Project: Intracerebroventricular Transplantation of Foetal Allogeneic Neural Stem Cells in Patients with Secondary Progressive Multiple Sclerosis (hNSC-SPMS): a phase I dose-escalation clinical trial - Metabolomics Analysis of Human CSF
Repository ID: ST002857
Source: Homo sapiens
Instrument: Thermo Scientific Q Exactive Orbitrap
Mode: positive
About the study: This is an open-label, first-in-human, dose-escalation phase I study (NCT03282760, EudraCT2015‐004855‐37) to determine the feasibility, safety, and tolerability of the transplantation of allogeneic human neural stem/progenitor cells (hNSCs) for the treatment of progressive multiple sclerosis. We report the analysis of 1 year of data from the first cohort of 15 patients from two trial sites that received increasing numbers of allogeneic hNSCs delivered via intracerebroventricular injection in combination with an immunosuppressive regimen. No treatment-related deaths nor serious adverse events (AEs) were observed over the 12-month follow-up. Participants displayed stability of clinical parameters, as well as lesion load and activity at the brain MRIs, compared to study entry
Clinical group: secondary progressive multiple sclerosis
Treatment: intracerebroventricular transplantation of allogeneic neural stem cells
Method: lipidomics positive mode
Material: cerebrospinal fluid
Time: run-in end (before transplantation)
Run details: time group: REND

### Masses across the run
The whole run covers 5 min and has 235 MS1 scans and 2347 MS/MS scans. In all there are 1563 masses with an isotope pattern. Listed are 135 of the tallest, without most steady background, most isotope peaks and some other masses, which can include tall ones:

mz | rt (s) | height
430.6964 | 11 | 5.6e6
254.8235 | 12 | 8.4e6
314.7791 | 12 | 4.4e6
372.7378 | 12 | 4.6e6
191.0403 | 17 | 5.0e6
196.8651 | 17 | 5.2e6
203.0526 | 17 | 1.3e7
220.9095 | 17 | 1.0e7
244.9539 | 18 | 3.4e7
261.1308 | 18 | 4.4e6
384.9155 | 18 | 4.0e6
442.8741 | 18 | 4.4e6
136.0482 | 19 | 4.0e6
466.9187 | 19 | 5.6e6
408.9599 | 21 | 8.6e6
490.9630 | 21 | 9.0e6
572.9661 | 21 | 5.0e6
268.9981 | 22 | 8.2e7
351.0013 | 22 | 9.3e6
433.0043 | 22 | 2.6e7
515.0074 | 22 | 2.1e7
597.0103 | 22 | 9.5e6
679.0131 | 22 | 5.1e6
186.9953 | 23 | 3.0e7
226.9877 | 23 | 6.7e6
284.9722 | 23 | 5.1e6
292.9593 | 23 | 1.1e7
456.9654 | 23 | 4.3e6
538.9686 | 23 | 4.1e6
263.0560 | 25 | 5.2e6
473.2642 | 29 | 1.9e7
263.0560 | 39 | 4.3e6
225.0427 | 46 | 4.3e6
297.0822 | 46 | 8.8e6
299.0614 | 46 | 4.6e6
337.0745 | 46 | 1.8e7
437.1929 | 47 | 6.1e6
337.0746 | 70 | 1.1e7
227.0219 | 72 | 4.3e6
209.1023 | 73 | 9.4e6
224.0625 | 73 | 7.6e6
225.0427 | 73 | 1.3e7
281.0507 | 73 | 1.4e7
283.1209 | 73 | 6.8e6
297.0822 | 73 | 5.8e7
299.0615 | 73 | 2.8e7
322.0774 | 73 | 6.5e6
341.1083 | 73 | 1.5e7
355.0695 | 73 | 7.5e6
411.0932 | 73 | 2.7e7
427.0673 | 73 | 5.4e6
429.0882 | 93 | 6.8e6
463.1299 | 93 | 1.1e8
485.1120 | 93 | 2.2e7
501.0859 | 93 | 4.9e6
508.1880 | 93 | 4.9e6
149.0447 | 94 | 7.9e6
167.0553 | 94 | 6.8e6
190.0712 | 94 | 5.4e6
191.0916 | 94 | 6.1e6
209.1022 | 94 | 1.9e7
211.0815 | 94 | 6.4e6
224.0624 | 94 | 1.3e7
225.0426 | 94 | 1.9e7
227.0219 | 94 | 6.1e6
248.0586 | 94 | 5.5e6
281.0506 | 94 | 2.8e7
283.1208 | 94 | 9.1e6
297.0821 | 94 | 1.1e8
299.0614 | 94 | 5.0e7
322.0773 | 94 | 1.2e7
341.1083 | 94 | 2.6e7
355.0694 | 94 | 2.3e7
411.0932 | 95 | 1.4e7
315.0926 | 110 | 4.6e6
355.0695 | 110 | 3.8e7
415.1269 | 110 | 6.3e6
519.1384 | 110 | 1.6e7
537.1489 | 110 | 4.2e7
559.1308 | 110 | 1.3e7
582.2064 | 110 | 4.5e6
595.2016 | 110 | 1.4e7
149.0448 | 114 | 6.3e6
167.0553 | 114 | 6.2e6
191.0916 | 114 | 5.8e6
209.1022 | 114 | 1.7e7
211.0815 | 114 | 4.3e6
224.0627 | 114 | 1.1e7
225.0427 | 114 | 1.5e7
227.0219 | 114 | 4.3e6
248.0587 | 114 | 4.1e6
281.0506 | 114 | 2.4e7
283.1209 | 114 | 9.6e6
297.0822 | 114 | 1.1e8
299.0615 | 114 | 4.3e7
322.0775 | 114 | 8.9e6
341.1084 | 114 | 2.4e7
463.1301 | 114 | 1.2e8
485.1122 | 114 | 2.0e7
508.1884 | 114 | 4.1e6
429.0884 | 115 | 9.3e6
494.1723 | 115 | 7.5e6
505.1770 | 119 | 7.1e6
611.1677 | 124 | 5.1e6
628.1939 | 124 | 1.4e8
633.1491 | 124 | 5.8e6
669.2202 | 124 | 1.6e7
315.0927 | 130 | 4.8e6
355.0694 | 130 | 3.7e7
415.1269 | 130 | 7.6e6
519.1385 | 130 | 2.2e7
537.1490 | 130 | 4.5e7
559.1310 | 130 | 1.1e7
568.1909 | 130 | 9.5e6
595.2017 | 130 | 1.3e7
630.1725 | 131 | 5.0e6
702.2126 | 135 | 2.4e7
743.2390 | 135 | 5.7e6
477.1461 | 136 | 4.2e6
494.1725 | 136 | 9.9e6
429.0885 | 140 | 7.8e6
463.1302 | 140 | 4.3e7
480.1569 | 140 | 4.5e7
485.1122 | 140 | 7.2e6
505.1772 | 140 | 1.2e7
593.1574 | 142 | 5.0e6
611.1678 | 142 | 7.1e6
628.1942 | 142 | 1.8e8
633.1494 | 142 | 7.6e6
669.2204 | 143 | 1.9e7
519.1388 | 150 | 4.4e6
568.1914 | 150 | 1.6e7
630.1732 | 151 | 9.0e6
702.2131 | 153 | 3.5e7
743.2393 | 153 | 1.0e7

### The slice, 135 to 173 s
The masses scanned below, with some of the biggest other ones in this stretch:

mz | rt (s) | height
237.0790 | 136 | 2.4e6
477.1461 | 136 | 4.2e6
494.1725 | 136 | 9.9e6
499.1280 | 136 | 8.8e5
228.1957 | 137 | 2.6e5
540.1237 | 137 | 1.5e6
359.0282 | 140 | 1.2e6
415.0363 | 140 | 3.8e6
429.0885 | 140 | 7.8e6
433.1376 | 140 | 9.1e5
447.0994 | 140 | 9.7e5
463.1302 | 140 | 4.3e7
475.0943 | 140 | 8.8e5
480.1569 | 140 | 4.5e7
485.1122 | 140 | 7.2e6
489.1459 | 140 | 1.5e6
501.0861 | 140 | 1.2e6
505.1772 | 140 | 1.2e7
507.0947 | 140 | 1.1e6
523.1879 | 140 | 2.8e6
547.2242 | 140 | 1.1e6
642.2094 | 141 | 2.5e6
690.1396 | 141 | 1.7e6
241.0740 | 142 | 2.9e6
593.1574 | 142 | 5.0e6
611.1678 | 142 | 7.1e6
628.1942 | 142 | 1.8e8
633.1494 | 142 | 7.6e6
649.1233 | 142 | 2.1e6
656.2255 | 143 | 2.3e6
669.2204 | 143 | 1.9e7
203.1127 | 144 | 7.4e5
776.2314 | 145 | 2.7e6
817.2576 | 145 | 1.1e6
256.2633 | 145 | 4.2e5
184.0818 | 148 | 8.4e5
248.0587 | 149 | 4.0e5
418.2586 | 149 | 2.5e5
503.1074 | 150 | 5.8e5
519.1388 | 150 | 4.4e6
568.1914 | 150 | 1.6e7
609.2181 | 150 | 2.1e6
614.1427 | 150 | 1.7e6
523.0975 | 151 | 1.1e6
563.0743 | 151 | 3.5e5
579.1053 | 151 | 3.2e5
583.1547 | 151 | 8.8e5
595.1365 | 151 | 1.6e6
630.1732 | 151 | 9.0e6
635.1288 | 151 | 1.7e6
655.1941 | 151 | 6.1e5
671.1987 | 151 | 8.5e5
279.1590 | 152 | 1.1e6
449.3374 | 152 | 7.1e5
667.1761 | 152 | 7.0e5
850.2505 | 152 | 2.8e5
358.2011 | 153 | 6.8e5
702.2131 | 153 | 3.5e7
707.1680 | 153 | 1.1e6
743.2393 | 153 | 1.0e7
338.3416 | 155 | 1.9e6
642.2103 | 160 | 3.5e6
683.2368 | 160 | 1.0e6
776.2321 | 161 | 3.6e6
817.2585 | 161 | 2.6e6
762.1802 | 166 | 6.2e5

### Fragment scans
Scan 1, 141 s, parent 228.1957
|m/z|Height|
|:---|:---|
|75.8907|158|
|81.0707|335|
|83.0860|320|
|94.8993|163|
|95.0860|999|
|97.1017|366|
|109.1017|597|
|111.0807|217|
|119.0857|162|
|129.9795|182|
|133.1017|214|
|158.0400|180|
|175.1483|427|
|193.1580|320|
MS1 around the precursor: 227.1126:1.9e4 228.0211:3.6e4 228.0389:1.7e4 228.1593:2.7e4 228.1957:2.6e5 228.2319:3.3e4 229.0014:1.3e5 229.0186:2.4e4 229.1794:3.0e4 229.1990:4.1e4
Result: Ion formula C13H26NO2+; adduct and structure open.
Peaks: 175.1483 C13H19+ (2 H2O + NH3 lost); 133.1017 C10H13+; 119.0857 C9H11+; 111.0807 C7H11O+ (C6H15NO lost); 109.1017 C8H13+ (C5H13NO2 lost); 97.1017 C7H13+ (C6H13NO2 lost); 95.0860 C7H11+ (C6H15NO2 lost); 83.0860 C6H11+ (C7H15NO2 lost); 81.0707 C6H9+ (C7H17NO2 lost)

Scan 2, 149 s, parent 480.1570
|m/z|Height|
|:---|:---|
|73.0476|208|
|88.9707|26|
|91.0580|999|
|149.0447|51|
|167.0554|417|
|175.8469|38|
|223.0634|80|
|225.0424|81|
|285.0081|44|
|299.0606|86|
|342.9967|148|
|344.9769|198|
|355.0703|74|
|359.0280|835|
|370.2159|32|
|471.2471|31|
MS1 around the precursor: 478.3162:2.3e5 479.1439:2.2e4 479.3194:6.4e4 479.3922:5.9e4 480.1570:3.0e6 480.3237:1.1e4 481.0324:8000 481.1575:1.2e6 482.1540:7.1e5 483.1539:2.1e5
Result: Reads as siloxane background ion.

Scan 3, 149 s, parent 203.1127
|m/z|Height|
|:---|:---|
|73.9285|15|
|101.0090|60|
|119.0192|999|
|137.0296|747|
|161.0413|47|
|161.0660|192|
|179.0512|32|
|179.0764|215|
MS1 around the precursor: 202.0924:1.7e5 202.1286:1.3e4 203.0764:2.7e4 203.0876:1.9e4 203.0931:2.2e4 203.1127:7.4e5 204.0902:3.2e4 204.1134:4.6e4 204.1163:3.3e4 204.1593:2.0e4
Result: Probably not a sample metabolite as such: magnesium adduct ion, MgC8H19O4+.

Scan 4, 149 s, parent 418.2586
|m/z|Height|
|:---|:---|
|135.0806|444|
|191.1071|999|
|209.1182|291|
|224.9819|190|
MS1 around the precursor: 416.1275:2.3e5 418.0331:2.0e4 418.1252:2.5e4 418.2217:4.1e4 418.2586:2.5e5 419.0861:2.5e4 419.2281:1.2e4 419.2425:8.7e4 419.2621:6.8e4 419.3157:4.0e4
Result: Ion formula probably C24H36NO5+.
Peaks: 209.1182 C12H17O3+; 191.1071 C12H15O2+; 135.0806 C9H11O+
Possible structures for C24H32O5 [M+NH4]+ (probability): 0.14 CC(C)OCC(O)COc1ccc(C(C)(C)c2ccc(OCC3CO3)cc2)cc1 (in silico); 0.86 none of these

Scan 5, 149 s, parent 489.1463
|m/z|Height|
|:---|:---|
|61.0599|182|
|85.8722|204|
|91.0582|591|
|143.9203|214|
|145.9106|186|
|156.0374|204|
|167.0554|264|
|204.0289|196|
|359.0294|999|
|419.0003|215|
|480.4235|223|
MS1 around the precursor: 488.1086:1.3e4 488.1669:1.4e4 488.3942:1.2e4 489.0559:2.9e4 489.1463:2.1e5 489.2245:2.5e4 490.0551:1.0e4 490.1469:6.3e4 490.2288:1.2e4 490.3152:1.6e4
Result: Reads as siloxane background ion.

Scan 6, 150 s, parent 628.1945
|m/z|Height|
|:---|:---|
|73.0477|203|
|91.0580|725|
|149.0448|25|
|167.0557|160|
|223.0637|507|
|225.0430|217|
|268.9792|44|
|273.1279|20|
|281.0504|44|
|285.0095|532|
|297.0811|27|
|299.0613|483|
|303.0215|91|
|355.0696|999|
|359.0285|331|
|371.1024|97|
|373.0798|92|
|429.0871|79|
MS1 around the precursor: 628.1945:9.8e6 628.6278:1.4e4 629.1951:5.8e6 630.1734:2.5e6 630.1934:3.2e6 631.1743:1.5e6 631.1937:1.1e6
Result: Reads as siloxane background ion.

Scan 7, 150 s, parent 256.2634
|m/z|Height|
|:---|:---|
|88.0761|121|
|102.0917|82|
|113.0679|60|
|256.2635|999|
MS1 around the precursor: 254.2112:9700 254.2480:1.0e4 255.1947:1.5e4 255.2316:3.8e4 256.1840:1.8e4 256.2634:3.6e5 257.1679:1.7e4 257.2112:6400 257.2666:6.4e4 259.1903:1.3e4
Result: Tentatively Palmitamide, CCCCCCCCCCCCCCCC(N)=O or a related isomer (C16H33NO, [M+H]+).
Peaks: 256.2635 precursor; 102.0917 C5H12NO+ (C11H22 lost); 88.0761 C4H10NO+ (C12H24 lost)
Possible structures for C16H33NO [M+H]+ (probability): 0.36 Palmitamide, CCCCCCCCCCCCCCCC(N)=O; 0.04 N-(12-methyltridecyl)acetamide, CC(=O)NCCCCCCCCCCCC(C)C; 0.03 4-Dodecylmorpholine, CCCCCCCCCCCCN1CCOCC1; 0.57 none of these

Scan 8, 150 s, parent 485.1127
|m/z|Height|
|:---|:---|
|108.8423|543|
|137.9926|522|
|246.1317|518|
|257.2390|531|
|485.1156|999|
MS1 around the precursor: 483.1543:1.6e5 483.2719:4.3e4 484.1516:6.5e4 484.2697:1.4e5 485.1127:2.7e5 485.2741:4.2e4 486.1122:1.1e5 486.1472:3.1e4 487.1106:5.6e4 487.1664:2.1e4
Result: Ion formula probably C23H21F3N2NaO3S+. This ion alone may not settle the call.

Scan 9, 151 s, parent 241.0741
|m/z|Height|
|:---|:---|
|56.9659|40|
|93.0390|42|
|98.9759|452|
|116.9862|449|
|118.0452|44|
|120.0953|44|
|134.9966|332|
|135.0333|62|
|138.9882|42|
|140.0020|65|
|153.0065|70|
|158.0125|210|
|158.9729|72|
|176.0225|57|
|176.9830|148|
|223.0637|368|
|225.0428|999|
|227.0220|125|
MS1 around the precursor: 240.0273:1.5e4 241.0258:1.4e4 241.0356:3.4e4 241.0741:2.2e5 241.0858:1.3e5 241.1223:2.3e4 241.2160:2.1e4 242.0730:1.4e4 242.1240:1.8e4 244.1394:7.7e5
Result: Reads as siloxane background ion. The spectrum may be mixed.

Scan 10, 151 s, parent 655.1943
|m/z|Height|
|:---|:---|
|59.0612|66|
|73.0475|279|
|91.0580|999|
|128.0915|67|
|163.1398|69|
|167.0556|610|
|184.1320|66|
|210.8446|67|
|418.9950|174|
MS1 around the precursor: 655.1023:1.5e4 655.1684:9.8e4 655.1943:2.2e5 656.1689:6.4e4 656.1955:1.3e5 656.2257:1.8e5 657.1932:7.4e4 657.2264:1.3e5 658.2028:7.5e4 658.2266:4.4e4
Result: Reads as siloxane background ion.

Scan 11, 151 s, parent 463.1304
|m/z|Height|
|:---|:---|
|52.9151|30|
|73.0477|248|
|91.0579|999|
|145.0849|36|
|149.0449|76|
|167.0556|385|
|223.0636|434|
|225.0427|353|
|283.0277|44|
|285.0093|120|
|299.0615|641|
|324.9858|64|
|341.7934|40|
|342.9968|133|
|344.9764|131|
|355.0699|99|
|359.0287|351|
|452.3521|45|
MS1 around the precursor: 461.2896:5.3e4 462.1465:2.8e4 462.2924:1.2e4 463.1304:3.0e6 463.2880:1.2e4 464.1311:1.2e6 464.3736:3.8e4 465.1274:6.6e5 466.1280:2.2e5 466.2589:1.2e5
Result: Comes out with scan 8, and the two masses fit one molecule, C23H21F3N2O3S, as [M+Na]+ there and [M+H]+ here. From this scan alone: Reads as siloxane background ion.

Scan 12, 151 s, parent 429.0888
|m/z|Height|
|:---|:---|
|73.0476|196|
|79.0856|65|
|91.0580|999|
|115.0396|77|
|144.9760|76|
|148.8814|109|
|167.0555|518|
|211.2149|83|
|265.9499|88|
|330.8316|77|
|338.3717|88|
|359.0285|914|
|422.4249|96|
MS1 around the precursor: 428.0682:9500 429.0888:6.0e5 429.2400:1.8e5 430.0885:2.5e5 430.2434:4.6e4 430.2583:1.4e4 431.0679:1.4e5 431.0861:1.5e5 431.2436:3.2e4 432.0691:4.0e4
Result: Reads as siloxane background ion.

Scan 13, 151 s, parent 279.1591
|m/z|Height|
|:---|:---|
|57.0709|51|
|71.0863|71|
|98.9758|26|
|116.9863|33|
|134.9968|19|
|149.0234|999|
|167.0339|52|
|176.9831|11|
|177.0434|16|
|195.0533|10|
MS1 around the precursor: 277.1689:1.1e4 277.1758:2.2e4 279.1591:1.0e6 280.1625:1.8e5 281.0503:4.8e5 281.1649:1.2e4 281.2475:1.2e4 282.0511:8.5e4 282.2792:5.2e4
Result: Tentatively MEHP, CCCCC(CC)COC(=O)c1ccccc1C(=O)O (C16H22O4, [M+H]+).
Peaks: 167.0339 C8H7O4+ (C8H16 lost); 149.0234 C8H5O3+ (C8H18O lost); 71.0863 C5H11+; 57.0709 C4H9+
Possible structures for C16H22O4 [M+H]+ (probability): 0.55 MEHP, CCCCC(CC)COC(=O)c1ccccc1C(=O)O; 0.08 Dibutyl phthalate, CCCCOC(=O)c1ccccc1C(=O)OCCCC; 0.06 Octyl hydrogen phthalate, CCCCCCCCOC(=O)c1ccccc1C(=O)O; 0.04 Diisobutyl phthalate, CC(C)COC(=O)c1ccccc1C(=O)OCC(C)C; 0.27 none of these

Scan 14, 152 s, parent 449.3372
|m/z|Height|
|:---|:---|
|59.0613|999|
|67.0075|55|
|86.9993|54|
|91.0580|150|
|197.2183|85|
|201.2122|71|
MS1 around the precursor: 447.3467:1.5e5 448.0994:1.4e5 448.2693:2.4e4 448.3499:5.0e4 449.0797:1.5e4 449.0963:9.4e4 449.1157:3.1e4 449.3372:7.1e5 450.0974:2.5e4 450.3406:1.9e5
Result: Ion formula probably C26H45N2O4+. This scan alone may not settle the call.
Peaks: 59.0613 C2H7N2+

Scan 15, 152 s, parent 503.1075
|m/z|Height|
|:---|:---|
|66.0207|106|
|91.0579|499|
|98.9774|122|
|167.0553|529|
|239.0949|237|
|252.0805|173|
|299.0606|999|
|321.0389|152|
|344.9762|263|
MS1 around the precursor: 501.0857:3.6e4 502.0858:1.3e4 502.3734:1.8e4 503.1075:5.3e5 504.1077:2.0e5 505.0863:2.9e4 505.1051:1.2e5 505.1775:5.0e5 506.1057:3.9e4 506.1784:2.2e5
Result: Reads as siloxane background ion.

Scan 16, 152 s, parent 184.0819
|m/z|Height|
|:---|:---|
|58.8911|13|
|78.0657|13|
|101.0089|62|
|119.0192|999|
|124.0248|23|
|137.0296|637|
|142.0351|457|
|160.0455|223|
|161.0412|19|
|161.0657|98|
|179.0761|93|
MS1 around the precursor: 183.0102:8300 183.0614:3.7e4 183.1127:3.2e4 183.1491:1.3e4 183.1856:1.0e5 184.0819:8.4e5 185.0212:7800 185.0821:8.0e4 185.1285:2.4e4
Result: Probably not a sample metabolite as such: magnesium adduct ion, MgC7H14NO3+.

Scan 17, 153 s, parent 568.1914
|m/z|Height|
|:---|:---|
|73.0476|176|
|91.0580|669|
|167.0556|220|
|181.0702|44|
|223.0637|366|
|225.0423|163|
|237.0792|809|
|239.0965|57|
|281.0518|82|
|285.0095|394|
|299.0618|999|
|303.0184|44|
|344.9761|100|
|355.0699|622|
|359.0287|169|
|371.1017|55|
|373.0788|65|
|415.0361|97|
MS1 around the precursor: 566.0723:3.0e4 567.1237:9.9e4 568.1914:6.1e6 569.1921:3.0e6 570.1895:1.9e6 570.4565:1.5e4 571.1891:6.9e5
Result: Reads as siloxane background ion.

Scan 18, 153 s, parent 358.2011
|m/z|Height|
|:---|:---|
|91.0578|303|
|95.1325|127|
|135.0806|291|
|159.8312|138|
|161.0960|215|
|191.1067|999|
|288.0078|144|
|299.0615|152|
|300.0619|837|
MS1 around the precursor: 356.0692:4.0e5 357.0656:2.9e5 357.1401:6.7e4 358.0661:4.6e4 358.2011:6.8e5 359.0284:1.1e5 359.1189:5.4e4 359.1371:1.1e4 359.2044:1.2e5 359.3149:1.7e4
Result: Likely Bisphenol A diglycidyl ether, CC(C)(c1ccc(OCC2CO2)cc1)c1ccc(OCC2CO2)cc1 (C21H24O4, [M+NH4]+). Some main peaks are unassigned, so the spectrum may be mixed.

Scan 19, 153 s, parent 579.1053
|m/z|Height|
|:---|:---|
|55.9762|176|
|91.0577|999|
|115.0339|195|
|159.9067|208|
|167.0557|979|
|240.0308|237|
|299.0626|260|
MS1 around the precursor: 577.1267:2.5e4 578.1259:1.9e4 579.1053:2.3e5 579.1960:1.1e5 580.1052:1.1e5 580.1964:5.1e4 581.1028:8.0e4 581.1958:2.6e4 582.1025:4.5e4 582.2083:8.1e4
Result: Reads as siloxane background ion.

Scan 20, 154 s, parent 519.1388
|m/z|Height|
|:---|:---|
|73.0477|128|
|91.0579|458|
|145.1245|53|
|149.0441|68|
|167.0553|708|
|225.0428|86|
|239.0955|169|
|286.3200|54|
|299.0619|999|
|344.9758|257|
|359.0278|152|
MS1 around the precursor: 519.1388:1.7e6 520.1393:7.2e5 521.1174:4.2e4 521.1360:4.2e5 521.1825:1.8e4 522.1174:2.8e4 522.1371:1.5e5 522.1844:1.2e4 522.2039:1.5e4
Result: Reads as siloxane background ion.

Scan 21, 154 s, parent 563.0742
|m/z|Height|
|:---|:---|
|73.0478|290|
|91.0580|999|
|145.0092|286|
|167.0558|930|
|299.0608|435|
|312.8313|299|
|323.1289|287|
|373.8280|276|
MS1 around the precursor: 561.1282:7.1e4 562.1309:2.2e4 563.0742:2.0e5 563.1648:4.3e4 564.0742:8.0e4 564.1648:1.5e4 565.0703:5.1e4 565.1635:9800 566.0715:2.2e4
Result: Reads as siloxane background ion.

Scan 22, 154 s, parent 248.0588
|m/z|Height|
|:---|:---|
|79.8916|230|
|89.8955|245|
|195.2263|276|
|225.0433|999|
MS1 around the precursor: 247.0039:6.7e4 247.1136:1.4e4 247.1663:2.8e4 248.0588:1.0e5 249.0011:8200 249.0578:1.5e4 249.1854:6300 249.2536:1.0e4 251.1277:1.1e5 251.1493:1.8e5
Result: Reads as siloxane background ion. This scan alone may not settle the call.

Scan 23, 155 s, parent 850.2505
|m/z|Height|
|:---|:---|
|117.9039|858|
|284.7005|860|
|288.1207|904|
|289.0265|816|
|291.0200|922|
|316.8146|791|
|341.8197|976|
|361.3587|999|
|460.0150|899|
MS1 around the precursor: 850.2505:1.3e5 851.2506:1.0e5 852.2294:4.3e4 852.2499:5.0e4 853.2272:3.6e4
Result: Reads as siloxane background ion. This scan alone may not settle the call.

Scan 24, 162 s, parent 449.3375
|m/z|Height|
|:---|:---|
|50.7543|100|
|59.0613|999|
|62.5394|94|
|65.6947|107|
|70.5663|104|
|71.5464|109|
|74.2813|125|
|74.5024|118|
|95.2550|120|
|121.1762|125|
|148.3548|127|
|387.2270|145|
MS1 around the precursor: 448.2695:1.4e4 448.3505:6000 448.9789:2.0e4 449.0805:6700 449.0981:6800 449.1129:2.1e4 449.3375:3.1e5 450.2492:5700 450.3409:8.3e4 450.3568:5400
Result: Ion formula probably C26H45N2O4+. This scan alone may not settle the call. Some main peaks are unassigned, so the spectrum may be mixed.

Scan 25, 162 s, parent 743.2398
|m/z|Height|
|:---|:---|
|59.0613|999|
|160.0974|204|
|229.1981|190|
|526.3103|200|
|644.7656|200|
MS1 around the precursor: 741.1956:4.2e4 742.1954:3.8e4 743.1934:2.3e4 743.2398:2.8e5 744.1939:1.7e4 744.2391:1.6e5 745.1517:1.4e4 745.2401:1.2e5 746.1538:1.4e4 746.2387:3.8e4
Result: Ion formula probably C33H43O19+. This scan alone may not settle the call. Some main peaks are unassigned, so the spectrum may be mixed.

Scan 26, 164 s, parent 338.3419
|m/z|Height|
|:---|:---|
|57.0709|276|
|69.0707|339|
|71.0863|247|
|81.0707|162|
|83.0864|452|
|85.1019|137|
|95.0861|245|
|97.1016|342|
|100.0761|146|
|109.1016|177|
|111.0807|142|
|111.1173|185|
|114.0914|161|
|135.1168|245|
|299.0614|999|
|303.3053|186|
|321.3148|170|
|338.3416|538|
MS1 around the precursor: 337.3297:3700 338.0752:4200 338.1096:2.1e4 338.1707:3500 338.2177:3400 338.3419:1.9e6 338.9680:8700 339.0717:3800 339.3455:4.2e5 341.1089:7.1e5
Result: Ion formula C22H44NO+; adduct and structure open.
Peaks: 338.3416 precursor; 321.3148 C22H41O+ (NH3 lost); 303.3053 C22H39+ (H2O + NH3 lost); 135.1168 C10H15+; 114.0914 C6H12NO+; 111.1173 C8H15+; 111.0807 C7H11O+; 109.1016 C8H13+; 100.0761 C5H10NO+; 97.1016 C7H13+; 95.0861 C7H11+; 85.1019 C6H13+; 83.0864 C6H11+; 81.0707 C6H9+; 71.0863 C5H11+; 69.0707 C5H9+; 57.0709 C4H9+

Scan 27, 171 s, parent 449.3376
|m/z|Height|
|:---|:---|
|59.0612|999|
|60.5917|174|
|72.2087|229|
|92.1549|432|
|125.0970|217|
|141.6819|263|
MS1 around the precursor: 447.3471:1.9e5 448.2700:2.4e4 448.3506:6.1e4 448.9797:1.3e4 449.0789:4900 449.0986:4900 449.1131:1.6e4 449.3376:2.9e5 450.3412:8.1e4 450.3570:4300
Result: Ion formula probably C26H45N2O4+. This scan alone may not settle the call.
Peaks: 125.0970 C8H13O+; 59.0612 C2H7N2+

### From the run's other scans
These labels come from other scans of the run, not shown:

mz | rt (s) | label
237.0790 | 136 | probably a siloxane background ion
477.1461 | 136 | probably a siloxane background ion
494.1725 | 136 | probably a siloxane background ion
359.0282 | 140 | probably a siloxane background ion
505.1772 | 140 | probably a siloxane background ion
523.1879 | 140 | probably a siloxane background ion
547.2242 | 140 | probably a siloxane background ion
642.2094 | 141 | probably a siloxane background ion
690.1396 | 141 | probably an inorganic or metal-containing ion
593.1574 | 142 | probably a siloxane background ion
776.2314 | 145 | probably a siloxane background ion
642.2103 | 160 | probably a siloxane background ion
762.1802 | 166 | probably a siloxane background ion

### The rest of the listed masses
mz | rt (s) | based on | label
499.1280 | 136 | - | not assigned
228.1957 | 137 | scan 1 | C13H26NO2+
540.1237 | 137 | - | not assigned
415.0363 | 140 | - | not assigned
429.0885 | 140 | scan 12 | probably a siloxane background ion
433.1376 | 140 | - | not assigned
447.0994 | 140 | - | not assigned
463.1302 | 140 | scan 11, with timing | probably [M+H]+ of the molecule that gives 485.1122 (tentatively C23H21F3N2O3S)
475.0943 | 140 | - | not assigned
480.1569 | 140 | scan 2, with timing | probably [M+NH4]+ of the molecule that gives 485.1122 (tentatively C23H21F3N2O3S)
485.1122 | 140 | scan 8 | tentatively C23H21F3N2NaO3S+, which with 463.1302, 480.1569, 501.0861 and 507.0947 fits [M+Na]+ of C23H21F3N2O3S
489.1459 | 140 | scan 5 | probably a siloxane background ion
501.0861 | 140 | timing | probably [M+K]+ of the molecule that gives 485.1122 (tentatively C23H21F3N2O3S)
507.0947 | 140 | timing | probably [M+2Na-H]+ of the molecule that gives 485.1122 (tentatively C23H21F3N2O3S)
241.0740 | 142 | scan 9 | probably a siloxane background ion
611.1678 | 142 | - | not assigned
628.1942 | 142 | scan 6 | probably a siloxane background ion
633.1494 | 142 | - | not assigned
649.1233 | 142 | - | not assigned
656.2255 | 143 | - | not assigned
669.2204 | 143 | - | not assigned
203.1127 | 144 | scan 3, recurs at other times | probably a magnesium adduct ion (perhaps background, or a peak's tail)
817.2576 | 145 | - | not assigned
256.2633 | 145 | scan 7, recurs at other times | tentatively Palmitamide or an isomer, C16H33NO [M+H]+, usually a lab contaminant (perhaps background, or a peak's tail)
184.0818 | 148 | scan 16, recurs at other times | probably a magnesium adduct ion (perhaps background, or a peak's tail)
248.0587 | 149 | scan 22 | probably a siloxane background ion
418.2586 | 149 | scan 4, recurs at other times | tentatively C24H36NO5+ (perhaps background, or a peak's tail)
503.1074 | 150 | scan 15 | probably a siloxane background ion
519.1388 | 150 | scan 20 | probably a siloxane background ion
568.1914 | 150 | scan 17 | probably a siloxane background ion
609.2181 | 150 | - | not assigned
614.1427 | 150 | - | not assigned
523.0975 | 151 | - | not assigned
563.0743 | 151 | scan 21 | probably a siloxane background ion
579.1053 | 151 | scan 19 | probably a siloxane background ion
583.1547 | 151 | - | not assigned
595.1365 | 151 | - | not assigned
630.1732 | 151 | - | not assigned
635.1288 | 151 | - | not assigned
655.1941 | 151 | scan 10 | probably a siloxane background ion
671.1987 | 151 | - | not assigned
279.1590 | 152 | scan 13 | tentatively MEHP, C16H22O4 [M+H]+, usually a lab contaminant
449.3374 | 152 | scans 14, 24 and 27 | tentatively C26H45N2O4+
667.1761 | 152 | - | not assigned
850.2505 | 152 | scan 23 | probably a siloxane background ion
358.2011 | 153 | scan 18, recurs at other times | likely Bisphenol A diglycidyl ether, C21H24O4 [M+NH4]+ (the spectrum may be mixed), usually a lab contaminant (perhaps background, or a peak's tail)
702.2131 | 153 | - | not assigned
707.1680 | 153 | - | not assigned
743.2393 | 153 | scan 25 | tentatively C33H43O19+ (the spectrum may be mixed)
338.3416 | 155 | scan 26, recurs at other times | C22H44NO+ (perhaps background, or a peak's tail)
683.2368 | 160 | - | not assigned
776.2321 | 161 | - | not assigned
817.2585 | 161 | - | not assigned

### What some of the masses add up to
- At 140 s, 5 masses probably come from one molecule, C23H21F3N2O3S: 485.1122 [M+Na]+, 463.1302 [M+H]+, 480.1569 [M+NH4]+, 501.0861 [M+K]+ and 507.0947 [M+2Na-H]+.